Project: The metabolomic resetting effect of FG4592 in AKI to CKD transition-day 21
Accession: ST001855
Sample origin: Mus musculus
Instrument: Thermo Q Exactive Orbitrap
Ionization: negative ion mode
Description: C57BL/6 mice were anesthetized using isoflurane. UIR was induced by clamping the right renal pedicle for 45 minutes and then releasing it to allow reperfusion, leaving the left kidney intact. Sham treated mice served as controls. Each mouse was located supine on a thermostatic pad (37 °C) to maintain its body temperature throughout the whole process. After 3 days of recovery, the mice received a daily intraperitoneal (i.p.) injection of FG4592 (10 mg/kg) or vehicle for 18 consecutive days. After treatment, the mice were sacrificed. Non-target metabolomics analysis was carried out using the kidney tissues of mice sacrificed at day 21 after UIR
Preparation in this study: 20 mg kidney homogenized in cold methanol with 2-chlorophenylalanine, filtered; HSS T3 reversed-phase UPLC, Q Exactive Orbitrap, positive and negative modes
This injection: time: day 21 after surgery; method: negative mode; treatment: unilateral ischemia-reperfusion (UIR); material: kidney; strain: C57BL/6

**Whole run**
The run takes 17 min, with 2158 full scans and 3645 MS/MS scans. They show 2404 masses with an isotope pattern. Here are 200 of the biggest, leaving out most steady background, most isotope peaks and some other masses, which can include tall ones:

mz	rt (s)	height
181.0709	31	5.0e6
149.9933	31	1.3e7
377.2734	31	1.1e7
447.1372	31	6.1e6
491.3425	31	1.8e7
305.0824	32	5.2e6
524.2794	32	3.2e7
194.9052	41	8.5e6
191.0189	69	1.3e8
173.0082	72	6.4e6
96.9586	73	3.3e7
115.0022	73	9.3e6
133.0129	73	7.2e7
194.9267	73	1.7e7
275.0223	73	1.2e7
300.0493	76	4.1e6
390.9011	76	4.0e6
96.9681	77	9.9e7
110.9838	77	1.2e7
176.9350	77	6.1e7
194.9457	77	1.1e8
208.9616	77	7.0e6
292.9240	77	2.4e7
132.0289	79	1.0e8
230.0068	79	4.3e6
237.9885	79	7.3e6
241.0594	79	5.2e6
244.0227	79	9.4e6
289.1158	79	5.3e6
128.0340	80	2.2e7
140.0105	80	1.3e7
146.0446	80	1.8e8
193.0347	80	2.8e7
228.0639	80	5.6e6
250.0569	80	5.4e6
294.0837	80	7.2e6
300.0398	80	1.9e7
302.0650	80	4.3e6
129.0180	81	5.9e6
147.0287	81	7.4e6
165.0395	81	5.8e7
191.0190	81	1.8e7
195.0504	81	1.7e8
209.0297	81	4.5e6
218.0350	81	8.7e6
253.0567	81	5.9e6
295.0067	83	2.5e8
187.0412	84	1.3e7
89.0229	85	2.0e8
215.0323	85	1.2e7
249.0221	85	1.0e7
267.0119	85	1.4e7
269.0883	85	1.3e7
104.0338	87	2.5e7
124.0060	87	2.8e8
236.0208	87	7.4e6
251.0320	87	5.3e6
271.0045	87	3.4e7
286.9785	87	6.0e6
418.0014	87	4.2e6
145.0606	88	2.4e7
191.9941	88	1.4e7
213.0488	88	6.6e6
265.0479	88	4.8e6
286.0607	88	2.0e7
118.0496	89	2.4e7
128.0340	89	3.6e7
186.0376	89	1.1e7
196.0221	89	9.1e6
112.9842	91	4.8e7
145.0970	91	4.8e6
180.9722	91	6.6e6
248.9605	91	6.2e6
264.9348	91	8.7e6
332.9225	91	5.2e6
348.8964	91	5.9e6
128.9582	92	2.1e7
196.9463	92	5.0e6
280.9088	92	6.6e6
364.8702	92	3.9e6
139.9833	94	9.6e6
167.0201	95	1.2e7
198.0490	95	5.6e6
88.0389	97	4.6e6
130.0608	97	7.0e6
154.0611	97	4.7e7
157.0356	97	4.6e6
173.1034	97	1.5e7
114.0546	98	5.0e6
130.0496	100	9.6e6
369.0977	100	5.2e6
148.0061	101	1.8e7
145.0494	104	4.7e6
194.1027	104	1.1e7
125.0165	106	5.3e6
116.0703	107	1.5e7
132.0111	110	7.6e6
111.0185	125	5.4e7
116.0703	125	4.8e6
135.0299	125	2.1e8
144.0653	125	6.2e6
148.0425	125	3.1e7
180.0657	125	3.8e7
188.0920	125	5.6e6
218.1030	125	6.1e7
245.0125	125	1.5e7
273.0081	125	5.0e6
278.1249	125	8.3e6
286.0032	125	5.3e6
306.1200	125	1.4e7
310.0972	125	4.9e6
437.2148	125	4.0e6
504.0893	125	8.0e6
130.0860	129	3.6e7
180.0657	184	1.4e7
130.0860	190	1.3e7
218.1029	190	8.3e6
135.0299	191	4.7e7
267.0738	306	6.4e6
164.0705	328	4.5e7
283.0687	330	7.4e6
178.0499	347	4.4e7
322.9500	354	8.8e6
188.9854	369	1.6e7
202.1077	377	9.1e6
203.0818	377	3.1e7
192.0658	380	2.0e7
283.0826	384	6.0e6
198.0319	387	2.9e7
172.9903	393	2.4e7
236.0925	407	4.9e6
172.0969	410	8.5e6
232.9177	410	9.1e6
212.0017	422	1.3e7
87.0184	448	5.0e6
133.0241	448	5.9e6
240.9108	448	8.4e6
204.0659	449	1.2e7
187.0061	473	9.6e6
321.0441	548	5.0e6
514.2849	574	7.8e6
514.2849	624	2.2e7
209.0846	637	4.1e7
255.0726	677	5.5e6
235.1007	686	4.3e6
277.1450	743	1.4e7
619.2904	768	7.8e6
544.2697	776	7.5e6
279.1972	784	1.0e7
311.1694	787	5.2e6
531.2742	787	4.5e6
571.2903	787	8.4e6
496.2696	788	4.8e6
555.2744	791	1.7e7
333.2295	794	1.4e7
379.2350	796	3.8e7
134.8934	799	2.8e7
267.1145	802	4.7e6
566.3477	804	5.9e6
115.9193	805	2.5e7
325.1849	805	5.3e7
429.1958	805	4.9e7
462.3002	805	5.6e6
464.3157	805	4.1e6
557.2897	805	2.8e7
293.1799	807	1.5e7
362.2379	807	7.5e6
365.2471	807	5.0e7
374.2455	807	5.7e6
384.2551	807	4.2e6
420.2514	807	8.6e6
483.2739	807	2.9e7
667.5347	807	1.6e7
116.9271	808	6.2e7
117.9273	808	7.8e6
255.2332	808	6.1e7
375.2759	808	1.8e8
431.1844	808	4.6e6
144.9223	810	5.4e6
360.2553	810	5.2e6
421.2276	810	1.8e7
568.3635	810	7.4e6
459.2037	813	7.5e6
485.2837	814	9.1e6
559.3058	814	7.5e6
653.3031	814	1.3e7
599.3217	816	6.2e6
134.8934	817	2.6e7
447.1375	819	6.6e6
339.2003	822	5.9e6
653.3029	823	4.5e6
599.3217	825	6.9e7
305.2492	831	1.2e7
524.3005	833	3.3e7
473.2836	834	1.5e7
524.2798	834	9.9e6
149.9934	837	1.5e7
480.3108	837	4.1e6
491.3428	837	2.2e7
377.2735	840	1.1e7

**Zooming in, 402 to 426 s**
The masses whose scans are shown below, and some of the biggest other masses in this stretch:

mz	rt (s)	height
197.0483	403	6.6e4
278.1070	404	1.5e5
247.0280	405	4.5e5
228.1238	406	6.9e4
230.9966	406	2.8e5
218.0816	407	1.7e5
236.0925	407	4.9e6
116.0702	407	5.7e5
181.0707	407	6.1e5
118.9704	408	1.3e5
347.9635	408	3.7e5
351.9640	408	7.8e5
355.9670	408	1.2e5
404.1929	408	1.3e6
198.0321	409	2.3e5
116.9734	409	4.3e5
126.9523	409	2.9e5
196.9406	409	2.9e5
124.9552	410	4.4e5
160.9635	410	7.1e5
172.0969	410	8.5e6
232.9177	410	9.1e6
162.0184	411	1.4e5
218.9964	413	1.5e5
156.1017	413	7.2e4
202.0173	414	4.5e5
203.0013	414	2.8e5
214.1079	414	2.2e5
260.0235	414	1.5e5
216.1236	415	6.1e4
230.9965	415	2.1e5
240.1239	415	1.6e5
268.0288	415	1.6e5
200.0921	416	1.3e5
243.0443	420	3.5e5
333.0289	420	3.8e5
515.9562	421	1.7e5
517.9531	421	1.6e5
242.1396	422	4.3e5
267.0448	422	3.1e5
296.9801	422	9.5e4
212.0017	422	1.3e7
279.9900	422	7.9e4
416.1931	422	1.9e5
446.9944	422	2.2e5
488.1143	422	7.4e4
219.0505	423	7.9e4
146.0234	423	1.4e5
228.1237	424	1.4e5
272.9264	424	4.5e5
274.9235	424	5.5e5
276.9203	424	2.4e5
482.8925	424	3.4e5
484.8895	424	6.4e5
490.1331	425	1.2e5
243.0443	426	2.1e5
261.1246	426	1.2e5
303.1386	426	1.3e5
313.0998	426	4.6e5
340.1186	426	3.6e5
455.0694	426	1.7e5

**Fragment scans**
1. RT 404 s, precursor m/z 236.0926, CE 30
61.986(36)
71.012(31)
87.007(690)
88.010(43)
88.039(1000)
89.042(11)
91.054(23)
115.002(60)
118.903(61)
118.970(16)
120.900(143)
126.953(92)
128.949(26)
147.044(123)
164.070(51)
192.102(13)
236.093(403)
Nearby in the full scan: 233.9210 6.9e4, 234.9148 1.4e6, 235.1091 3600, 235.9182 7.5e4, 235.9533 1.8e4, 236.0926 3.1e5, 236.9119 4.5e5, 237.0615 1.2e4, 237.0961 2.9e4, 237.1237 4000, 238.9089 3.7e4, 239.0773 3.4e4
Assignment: Ion C12H14NO4-, likely [M-H]- of C12H15NO4; structure open.
Fragment ions: 87.007 C3H3O3- | 88.039 C3H6NO2- | 115.002 C4H3O4- | 147.044 C9H7O2- (C3H7NO2 lost) | 164.070 C9H10NO2- (C3H4O2 lost) | 236.093 C12H14NO4- (precursor)
Possible structures for C12H15NO4 [M-H]- (probability): N-lactoyl-phenylalanine, CC(O)C(=O)NC(Cc1ccccc1)C(=O)O (23%) | 2-[(2-methoxyacetyl)amino]-3-phenylpropanoic acid, COCC(=O)NC(Cc1ccccc1)C(=O)O (5%) | 1-carboxyethylphenylalanine, CC(NC(Cc1ccccc1)C(=O)O)C(=O)O (4%) | not listed (68%)

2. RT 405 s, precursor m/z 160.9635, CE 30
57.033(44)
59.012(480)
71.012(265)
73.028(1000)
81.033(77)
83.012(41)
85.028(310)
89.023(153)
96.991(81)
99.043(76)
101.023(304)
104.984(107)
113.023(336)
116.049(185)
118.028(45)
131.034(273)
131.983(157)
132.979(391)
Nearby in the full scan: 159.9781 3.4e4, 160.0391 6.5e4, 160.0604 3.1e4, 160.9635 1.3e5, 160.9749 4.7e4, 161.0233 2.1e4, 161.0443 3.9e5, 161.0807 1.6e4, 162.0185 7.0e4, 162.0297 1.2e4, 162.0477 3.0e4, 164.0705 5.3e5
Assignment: Not annotated. The spectrum may be mixed.

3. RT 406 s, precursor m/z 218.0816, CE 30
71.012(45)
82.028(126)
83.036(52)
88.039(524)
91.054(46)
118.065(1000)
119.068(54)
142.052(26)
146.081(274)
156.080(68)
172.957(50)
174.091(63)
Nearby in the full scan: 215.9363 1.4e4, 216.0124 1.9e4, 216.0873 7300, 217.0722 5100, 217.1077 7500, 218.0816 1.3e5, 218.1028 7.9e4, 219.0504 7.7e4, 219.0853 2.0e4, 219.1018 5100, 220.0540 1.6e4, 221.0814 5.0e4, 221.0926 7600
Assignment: Ion C12H12NO3-, likely [M-H]- of C12H13NO3; structure open.
Fragment ions: 71.012 C3H3O2- | 82.028 C4H4NO- | 88.039 C3H6NO2- | 91.054 C7H7- | 118.065 C8H8N- | 156.080 C11H10N- (CH2O3 lost) | 174.091 C11H12NO- (CO2 lost)

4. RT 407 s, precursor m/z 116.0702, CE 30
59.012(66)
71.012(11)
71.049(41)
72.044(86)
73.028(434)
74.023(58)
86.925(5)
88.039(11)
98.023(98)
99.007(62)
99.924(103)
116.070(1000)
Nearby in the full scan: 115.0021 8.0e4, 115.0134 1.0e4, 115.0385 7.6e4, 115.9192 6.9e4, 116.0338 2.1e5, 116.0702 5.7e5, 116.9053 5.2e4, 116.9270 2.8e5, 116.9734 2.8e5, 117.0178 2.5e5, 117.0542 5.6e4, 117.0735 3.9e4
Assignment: Ion C5H10NO2-, likely [M-H]- of C5H11NO2; structure open.
Fragment ions: 59.012 C2H3O2- (C3H7N lost) | 71.049 C4H7O- (CH3NO lost) | 72.044 C3H6NO- (C2H4O lost) | 73.028 C3H5O2- (C2H5N lost) | 74.023 C2H4NO2- (C3H6 lost) | 116.070 C5H10NO2- (precursor)

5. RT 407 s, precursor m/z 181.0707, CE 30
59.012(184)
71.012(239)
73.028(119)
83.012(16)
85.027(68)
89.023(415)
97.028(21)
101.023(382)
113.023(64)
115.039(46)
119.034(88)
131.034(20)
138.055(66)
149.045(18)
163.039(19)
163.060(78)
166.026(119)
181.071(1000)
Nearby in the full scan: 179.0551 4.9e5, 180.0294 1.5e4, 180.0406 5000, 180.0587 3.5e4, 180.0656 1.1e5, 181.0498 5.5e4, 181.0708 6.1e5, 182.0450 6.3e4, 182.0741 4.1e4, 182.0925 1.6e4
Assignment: C6H14O6, [M-H]-: Mannitol or an isomer (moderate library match). C(O)(CO)C(O)C(O)C(O)CO.
Fragment ions: 59.012 C2H3O2- | 71.012 C3H3O2- | 73.028 C3H5O2- | 83.012 C4H3O2- | 85.027 C4H5O2- | 89.023 C3H5O3- (C3H8O3 lost) | 97.028 C5H5O2- | 101.023 C4H5O3- | 113.023 C5H5O3- | 115.039 C5H7O3- | 119.034 C4H7O4- (C2H6O2 lost) | 131.034 C5H7O4- | 149.045 C5H9O5- (CH4O lost) | 163.060 C6H11O5- (H2O lost) | 181.071 C6H13O6- (precursor)

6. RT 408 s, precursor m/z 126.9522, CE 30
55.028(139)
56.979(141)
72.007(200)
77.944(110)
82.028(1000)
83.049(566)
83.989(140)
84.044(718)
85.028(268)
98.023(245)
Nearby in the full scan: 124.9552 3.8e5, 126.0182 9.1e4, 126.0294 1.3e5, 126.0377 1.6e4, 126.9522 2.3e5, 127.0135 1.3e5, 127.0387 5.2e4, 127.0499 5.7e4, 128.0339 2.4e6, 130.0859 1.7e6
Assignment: Unknown. The spectrum may be mixed.

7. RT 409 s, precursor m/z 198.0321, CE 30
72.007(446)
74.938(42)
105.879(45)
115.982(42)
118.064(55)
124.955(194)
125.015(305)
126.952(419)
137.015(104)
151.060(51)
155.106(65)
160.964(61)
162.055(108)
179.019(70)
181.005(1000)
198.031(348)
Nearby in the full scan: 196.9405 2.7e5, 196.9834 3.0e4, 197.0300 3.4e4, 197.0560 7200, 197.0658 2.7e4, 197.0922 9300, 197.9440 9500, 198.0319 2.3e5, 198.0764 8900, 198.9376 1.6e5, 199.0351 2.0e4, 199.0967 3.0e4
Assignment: Ion formula C9H9ClNO2-; adduct and structure open. Class: Carboxylic acids and derivatives.
Fragment ions: 72.007 C2H2NO2- | 118.064 C8H8N- (CHClO2 lost) | 125.015 C7H6Cl- (C2H3NO2 lost) | 137.015 C8H6Cl- (CH3NO2 lost) | 162.055 C9H8NO2- (HCl lost) | 181.005 C9H6ClO2- (NH3 lost) | 198.031 C9H9ClNO2- (precursor)

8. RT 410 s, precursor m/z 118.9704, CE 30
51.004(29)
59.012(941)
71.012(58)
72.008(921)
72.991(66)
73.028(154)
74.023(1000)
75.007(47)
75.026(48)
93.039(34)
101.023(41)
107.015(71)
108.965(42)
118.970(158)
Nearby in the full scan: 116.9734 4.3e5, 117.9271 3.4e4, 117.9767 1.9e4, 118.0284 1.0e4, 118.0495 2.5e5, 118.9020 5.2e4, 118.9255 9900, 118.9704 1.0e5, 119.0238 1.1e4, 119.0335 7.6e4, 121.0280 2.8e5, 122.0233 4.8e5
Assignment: No confident match or formula. The spectrum may be mixed.

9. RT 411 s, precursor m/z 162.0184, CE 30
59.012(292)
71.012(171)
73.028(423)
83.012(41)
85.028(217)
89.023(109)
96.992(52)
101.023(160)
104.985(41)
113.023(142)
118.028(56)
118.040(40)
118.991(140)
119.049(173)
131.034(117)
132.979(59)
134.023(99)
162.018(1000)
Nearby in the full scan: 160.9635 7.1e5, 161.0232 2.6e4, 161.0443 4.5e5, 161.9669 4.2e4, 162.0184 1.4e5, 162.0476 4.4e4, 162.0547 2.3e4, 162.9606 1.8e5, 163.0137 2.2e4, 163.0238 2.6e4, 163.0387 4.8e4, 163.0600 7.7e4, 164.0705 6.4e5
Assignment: Precursor loses CO to 134.023, CO2 to 118.028.

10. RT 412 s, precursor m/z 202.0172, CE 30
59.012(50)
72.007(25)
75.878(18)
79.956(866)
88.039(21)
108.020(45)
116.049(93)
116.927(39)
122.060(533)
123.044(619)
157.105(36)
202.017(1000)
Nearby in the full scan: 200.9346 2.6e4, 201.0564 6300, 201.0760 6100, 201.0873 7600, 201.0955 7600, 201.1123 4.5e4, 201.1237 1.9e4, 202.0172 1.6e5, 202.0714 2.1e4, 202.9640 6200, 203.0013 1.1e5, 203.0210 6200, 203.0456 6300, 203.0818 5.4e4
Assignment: Ion C7H8NO4S-, likely [M-H]- of C7H9NO4S; structure open.
Fragment ions: 59.012 C2H3O2- | 122.060 C7H8NO- (SO3 lost) | 123.044 C7H7O2- (HNO2S lost) | 202.017 C7H8NO4S- (precursor)
Possible structures for C7H9NO4S [M-H]- (probability): NCc1cccc(OS(=O)(=O)O)c1 (in silico) (7%) | 2-amino-p-cresol sulfate, Cc1ccc(OS(=O)(=O)O)cc1N (4%) | not listed (89%)

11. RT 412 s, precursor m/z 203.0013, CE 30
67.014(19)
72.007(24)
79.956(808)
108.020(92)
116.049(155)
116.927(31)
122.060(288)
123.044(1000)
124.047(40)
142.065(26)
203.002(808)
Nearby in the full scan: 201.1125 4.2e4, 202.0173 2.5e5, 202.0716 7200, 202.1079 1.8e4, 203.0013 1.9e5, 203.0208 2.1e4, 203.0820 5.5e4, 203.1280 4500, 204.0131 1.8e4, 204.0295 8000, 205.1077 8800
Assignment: Ion C7H7O5S-, likely [M-H]- of C7H8O5S; structure open. Class: Organic sulfuric acids and derivatives.
Fragment ions: 123.044 C7H7O2- (SO3 lost) | 203.002 C7H7O5S- (precursor)

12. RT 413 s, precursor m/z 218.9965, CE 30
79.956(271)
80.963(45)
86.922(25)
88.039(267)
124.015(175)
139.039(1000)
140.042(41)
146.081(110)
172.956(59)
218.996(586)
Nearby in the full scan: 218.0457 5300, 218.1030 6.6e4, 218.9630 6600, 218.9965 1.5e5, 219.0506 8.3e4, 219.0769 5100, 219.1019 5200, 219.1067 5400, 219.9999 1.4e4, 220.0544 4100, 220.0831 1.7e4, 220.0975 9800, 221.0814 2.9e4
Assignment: Ion formula C7H7O6S-; adduct and structure open.
Fragment ions: 80.963 HO3S- | 139.039 C7H7O3- (SO3 lost) | 218.996 C7H7O6S- (precursor)

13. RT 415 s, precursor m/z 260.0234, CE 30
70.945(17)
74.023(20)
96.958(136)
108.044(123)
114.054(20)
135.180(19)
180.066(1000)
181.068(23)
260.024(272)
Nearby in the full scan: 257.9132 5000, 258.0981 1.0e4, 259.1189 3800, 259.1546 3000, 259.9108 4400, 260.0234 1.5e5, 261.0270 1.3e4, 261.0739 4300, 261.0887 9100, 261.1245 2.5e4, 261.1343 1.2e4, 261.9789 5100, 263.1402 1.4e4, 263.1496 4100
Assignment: Ion C9H10NO6S-, likely [M-H]- of C9H11NO6S; structure open.
Fragment ions: 96.958 HO4S- | 108.044 C6H6NO- | 180.066 C9H10NO3- (SO3 lost) | 260.024 C9H10NO6S- (precursor)
Possible structures for C9H11NO6S [M-H]- (probability): CC(O)C(=O)Nc1ccccc1OS(=O)(=O)O (in silico) (16%) | tyrosine O-sulfate, NC(Cc1ccc(OS(=O)(=O)O)cc1)C(=O)O (14%) | not listed (70%)

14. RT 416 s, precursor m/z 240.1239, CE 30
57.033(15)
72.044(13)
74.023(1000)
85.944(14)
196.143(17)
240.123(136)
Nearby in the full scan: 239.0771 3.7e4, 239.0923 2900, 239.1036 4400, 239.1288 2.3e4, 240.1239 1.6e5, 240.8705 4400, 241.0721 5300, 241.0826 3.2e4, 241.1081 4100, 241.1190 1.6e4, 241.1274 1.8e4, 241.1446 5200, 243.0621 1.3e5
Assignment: Low-mass fragments fit 74.023 C2H4NO2-. Often a marker: 74.023 (glycinate); isomers are possible. Ranked ion formulas (unconfirmed): C12H18NO4-, score 0.80. Top candidate: [M-H]- of C12H19NO4.

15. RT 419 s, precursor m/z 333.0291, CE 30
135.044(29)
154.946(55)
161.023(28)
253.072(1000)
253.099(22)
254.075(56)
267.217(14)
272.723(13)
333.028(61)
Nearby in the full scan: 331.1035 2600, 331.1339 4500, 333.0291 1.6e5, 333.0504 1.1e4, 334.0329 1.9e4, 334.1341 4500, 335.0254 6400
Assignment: Ion C12H13O9S-, likely [M-H]- of C12H14O9S; structure open.
Fragment ions: 253.072 C12H13O6- (SO3 lost) | 333.028 C12H13O9S- (precursor)
Possible structures for C12H14O9S [M-H]- (probability): O=C(C=Cc1ccc(O)c(O)c1)OCC(CO)OS(=O)(=O)O (in silico) (7%) | O=C(C=Cc1ccc(O)c(O)c1)OCC(O)COS(=O)(=O)O (in silico) (5%) | not listed (88%)

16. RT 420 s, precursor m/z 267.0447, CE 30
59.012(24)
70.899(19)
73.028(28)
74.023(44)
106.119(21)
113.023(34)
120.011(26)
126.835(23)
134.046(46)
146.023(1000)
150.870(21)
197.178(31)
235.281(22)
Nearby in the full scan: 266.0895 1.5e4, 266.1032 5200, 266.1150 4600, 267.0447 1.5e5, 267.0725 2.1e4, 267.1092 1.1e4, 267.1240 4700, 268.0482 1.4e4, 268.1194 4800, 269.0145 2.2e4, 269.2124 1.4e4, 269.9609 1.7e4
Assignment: Ranked ion formulas (unconfirmed): C11H11N2O4S-, score 0.25.

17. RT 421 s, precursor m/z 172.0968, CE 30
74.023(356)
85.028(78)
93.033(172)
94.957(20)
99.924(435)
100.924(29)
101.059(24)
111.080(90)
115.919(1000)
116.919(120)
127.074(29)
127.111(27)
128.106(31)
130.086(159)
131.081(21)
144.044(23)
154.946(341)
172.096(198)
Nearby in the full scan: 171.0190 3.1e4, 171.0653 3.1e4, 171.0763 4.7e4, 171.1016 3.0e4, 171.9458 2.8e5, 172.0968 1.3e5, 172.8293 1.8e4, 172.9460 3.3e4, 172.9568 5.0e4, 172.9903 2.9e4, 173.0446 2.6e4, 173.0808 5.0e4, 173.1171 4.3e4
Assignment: Ion C8H14NO3-, likely [M-H]- of C8H15NO3; structure open. Much of the strong signal is not assigned to this ion. The spectrum may be mixed.

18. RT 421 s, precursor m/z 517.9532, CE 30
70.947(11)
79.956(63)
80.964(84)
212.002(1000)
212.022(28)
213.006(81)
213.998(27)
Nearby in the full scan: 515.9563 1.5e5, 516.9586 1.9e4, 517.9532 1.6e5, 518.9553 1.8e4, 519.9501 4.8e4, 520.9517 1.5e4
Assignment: Ranked ion formulas (unconfirmed): C13H12NO17S2-, score 0.09.

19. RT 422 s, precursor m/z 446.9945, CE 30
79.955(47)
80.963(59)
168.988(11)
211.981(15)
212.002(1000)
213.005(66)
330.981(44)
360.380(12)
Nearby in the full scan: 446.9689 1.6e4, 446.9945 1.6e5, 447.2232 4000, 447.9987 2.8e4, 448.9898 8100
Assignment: Ranked ion formulas (unconfirmed): C18H11N2O8S2-, score 0.10.

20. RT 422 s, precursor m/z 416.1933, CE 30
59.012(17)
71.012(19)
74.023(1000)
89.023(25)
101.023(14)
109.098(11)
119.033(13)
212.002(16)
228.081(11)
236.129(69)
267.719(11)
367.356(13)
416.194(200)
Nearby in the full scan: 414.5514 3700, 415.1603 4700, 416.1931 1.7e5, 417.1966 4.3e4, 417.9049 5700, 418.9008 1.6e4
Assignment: Low-mass fragments fit 74.023 C2H4NO2-. Often a marker: 74.023 (glycinate); isomers are possible. Ranked ion formulas (unconfirmed): C19H30NO9-, score 0.48.

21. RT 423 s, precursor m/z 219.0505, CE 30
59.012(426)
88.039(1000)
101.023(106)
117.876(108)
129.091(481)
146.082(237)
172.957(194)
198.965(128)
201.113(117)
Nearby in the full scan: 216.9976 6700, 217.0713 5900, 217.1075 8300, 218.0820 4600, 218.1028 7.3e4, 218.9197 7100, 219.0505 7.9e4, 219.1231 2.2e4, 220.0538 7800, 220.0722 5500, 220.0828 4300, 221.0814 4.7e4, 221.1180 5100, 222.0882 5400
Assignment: Low-mass fragments fit 88.039 C3H6NO2-, 59.012 C2H3O2-.

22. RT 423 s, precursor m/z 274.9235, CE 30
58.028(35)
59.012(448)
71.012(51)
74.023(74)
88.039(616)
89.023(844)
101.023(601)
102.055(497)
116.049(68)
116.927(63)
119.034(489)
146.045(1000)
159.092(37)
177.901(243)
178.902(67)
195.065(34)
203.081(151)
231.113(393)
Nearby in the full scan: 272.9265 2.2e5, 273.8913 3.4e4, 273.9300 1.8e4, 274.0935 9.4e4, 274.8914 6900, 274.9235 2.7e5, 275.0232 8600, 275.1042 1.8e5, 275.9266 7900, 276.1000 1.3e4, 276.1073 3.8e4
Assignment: Low-mass fragments fit 74.023 C2H4NO2-, 71.012 C3H3O2-, 59.012 C2H3O2-.

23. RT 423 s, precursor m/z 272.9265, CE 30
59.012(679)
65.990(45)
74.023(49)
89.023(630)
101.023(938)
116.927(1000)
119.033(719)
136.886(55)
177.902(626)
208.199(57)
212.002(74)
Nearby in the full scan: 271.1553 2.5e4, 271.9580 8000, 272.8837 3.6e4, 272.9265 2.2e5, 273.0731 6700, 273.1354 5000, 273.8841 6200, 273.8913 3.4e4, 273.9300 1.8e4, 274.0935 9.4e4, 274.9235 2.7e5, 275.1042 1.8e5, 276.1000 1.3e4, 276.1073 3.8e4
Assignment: Low-mass fragments fit 59.012 C2H3O2-.

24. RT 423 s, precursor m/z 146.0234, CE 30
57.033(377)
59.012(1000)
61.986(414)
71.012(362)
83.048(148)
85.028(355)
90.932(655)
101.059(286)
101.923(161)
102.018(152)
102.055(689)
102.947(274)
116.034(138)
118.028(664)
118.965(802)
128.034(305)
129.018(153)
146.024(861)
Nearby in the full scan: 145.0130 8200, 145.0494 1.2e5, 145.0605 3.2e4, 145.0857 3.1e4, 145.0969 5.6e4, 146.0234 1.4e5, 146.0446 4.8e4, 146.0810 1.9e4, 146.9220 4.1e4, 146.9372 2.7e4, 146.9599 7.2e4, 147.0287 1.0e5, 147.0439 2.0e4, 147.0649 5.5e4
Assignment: Precursor loses CO to 118.028.

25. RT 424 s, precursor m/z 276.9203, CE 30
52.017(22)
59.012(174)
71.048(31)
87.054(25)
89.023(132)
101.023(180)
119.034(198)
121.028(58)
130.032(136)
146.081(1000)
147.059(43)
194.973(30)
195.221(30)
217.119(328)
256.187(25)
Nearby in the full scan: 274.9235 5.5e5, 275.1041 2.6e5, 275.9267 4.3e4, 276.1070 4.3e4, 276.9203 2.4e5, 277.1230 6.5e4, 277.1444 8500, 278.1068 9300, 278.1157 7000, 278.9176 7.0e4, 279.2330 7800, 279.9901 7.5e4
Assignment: Low-mass fragments fit 59.012 C2H3O2-.

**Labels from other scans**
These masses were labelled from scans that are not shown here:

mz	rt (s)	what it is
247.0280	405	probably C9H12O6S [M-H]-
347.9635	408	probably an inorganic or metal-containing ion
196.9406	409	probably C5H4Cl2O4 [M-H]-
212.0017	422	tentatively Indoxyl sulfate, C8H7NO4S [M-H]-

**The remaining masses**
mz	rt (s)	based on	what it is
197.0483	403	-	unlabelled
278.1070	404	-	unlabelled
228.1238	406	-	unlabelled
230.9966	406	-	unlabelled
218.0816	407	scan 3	probably C12H13NO3 [M-H]-
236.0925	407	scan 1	probably C12H15NO4 [M-H]-
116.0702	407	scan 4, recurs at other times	probably C5H11NO2 [M-H]- (perhaps background, or a peak's tail)
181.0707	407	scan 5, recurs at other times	tentatively Mannitol or an isomer, C6H14O6 [M-H]- (perhaps background, or a peak's tail)
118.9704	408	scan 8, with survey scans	probably an isotope peak of 116.9734
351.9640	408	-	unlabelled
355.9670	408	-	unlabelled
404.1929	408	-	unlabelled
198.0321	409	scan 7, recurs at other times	C9H9ClNO2- (perhaps background, or a peak's tail)
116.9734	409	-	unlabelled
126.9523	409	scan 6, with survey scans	probably an isotope peak of 124.9552
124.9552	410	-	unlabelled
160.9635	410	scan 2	unlabelled
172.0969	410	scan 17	probably C8H15NO3 [M-H]- (the spectrum may be mixed)
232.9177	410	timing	probably [M+Cl]- of the molecule that gives 196.9406 (C5H4Cl2O4)
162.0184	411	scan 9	unlabelled
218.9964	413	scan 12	C7H7O6S-
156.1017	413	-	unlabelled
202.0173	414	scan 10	probably C7H9NO4S [M-H]-
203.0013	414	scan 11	probably C7H8O5S [M-H]-
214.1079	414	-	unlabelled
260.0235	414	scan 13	probably C9H11NO6S [M-H]-
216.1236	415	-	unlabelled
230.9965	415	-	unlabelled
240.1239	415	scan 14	unlabelled
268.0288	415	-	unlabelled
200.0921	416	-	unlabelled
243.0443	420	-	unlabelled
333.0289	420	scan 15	probably C12H14O9S [M-H]-
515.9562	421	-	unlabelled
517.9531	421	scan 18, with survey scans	probably an isotope peak of 515.9562
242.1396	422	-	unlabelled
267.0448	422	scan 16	unlabelled
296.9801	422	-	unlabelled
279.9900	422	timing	probably [M-H+HCOONa]- of the molecule that gives 212.0017 (tentatively Indoxyl sulfate)
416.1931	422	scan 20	unlabelled
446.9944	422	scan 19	unlabelled
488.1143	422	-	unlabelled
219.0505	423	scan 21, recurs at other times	unlabelled (perhaps background, or a peak's tail)
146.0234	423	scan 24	unlabelled
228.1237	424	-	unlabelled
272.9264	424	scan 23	unlabelled
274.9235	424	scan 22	unlabelled
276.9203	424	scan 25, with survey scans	probably an isotope peak of 274.9235
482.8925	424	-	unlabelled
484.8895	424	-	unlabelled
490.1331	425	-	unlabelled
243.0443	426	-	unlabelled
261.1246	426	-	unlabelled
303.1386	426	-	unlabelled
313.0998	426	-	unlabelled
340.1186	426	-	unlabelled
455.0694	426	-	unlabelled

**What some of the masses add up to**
- At 409 s, 2 masses probably come from one molecule, C5H4Cl2O4: 196.9406 [M-H]- and 232.9177 [M+Cl]-.
- At 422 s, 2 masses probably come from one molecule, tentatively Indoxyl sulfate (C8H7NO4S): 212.0017 [M-H]- and 279.9900 [M-H+HCOONa]-.